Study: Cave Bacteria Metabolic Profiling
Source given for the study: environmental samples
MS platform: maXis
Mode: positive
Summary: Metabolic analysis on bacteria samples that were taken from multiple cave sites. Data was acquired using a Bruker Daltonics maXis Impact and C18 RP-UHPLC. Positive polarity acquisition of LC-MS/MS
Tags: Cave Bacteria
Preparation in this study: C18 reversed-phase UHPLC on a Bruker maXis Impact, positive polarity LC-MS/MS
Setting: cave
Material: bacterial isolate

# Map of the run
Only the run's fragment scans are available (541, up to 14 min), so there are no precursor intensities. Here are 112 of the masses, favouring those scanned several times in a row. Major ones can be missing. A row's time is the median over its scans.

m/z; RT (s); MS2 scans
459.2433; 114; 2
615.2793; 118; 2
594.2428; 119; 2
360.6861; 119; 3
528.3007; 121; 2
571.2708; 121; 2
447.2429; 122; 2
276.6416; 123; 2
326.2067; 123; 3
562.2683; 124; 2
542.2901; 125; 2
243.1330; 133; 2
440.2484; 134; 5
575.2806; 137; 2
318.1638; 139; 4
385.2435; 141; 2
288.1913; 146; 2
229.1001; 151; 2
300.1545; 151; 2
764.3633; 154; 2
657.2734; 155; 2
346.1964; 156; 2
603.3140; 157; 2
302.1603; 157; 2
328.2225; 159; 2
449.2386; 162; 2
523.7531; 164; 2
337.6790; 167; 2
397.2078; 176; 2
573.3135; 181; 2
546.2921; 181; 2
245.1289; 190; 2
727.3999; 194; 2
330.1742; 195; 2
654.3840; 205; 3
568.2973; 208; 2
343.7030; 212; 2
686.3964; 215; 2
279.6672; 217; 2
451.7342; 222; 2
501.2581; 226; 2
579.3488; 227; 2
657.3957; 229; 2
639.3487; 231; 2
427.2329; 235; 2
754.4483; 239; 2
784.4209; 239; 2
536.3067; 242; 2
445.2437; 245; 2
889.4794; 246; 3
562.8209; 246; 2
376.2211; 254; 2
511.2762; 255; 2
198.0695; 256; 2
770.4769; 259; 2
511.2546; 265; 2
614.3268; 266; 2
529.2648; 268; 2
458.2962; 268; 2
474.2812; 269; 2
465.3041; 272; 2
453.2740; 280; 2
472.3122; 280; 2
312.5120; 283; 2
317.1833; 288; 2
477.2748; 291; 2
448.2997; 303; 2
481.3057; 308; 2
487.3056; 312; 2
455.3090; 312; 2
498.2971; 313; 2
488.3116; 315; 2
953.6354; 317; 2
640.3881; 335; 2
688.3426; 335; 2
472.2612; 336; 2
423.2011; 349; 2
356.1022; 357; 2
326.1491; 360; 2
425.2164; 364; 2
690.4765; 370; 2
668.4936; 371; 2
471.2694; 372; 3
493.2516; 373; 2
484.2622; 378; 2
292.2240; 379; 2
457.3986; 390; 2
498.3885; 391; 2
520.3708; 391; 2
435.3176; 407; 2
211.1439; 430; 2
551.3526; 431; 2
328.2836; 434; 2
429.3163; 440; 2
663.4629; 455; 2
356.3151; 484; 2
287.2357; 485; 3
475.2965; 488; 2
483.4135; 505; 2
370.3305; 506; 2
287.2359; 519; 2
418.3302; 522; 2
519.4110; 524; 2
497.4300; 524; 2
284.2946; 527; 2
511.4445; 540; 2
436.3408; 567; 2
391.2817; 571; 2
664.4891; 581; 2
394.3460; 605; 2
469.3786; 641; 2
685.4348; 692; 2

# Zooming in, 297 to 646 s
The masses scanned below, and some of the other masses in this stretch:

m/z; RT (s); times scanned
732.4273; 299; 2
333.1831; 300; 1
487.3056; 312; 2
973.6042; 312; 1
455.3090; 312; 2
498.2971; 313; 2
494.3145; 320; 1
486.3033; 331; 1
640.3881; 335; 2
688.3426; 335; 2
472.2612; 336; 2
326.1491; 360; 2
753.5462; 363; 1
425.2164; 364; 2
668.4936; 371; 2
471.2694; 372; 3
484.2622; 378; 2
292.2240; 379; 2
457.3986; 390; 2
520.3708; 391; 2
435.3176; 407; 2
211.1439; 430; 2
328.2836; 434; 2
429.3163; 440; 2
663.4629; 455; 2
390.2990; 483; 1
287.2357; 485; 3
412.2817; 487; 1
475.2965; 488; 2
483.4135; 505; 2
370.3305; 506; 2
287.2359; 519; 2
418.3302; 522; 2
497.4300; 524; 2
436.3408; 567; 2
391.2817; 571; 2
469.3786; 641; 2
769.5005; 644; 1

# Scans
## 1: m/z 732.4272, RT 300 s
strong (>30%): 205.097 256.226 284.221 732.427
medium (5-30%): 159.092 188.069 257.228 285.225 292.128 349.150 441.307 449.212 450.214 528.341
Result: Ion C36H58N7O9+, likely [M+H]+ of C36H57N7O9; structure open. Class: Polypeptides.
Fragment ions:
159.092 = C10H11N2+
205.097 = C11H13N2O2+
732.427 = precursor

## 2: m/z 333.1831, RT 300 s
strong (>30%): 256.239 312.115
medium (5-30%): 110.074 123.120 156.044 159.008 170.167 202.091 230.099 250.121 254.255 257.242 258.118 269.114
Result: No annotation.

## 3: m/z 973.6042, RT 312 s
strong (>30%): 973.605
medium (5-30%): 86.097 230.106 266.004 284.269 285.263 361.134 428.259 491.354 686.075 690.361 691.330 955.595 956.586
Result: Losses from the precursor: NH3 to 956.586, H2O to 955.595. Fragments with one fitting formula: 86.097 C5H12N+.

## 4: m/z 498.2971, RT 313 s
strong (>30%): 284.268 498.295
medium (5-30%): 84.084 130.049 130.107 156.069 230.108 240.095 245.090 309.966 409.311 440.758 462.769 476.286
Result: Formula candidates: C26H45NO6P+ 0.22.

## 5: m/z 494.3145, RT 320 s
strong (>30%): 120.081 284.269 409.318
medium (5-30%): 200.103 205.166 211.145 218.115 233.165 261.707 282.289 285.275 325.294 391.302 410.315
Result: No confident match or formula.

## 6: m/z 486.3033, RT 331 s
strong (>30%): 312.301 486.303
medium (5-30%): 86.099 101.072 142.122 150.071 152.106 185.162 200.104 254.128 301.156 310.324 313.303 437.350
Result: Fragments with one fitting formula: 101.072 C4H9N2O+.

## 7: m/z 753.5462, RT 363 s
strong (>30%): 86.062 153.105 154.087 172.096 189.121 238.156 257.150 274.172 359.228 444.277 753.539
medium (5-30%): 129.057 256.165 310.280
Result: Unknown.

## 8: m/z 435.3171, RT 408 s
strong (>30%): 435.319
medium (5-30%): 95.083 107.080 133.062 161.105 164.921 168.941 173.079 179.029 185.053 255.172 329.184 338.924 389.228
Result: Best ion formula, uncertain: C23H44N2NaO4+. Another ion of the same compound would help confirm this.

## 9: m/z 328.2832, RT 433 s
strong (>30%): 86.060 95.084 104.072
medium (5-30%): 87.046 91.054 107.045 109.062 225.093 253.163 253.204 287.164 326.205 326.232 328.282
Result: The ion is C19H38NO3+.
Chance of each structure for C19H37NO3 [M+H]+:
0.08 GABA-C15:0, CCCCCCCCCCCCCCC(=O)NCCCC(=O)O (in silico)
0.92 not listed
Fragment ions:
86.060 = C4H8NO+
87.046 = C4H7O2+
91.054 = C7H7+
95.084 = C7H11+
104.072 = C4H10NO2+
328.282 = precursor

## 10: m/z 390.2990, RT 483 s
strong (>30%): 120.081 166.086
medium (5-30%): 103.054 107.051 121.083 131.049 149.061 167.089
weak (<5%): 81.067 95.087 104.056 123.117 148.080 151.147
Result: [M+H]+ of C24H39NO3. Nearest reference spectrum Phe-C15:0, CCCCCCCCCCCCCCC(=O)NC(Cc1ccccc1)C(=O)O; the fit is partial, so an isomer is as likely. The spectrum does not place double bonds or branches.
Fragment ions:
95.087 = C7H11+
103.054 = C8H7+
107.051 = C7H7O+
120.081 = C8H10N+
131.049 = C9H7O+
149.061 = C9H9O2+
166.086 = C9H12NO2+

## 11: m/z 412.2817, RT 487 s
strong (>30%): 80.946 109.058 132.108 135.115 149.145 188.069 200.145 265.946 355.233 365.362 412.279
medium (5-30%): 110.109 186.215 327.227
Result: Elutes with scan 10, and the two masses fit one molecule, C24H39NO3, as [M+H]+ there and [M+Na]+ here. So this ion is probably C24H39NNaO3+.

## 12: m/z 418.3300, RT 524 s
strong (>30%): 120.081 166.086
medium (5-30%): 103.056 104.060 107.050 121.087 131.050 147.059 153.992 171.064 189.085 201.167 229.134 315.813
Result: Ion C26H44NO3+, likely [M+H]+ of C26H43NO3; structure open. Class: Carboxylic acids and derivatives.
Chance of each structure for C26H43NO3 [M+H]+:
0.06 Phe-C17:0, CCCCCCCCCCCCCCCCC(=O)NC(Cc1ccccc1)C(=O)O (in silico)
0.94 not listed
Fragment ions:
107.050 = C7H7O+
120.081 = C8H10N+
131.050 = C9H7O+
166.086 = C9H12NO2+

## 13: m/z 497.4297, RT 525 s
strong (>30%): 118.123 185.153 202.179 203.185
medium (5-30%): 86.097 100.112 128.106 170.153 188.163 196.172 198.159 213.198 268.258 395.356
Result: Fragments with one fitting formula: 118.123 C6H16NO+, 100.112 C6H14N+, 86.097 C5H12N+.

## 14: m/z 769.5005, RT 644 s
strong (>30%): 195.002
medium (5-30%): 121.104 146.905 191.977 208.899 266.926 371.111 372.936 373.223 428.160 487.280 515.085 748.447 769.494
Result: Best ion formula, uncertain: C40H75NaO10P+.
Fragment ions:
195.002 = C3H9NaO6P+
769.494 = precursor

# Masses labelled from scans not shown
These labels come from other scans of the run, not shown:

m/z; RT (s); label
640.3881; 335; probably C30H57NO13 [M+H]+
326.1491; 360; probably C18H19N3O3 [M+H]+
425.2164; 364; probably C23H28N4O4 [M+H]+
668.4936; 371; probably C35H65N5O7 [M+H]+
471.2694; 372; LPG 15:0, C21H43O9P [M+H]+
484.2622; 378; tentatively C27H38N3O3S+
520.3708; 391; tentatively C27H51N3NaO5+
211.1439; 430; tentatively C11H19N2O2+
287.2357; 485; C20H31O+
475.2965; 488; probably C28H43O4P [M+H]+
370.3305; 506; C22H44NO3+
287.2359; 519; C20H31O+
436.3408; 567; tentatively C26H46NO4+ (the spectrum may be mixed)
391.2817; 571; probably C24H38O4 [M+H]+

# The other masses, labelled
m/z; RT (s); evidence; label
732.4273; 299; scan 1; probably C36H57N7O9 [M+H]+
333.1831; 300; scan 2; unlabelled
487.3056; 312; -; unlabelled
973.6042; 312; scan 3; unlabelled
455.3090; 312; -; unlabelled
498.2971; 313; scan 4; unlabelled
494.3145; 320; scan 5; unlabelled
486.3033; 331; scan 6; unlabelled
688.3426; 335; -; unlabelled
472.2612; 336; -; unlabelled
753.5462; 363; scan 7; unlabelled
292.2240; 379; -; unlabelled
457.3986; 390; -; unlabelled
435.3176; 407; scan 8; tentatively C23H44N2NaO4+
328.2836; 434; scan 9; C19H38NO3+
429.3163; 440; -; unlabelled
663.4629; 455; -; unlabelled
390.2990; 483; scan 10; tentatively Phe-C15:0 or an isomer, C24H39NO3 [M+H]+
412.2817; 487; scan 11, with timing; probably [M+Na]+ of the molecule that gives 390.2990 (tentatively Phe-C15:0 or an isomer)
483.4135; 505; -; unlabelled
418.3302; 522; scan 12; probably C26H43NO3 [M+H]+
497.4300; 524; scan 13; unlabelled
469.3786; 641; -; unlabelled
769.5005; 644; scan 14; tentatively C40H75NaO10P+

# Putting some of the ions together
- At 483 s, 2 masses probably come from one molecule, tentatively Phe-C15:0 or an isomer (C24H39NO3): 390.2990 [M+H]+ and 412.2817 [M+Na]+.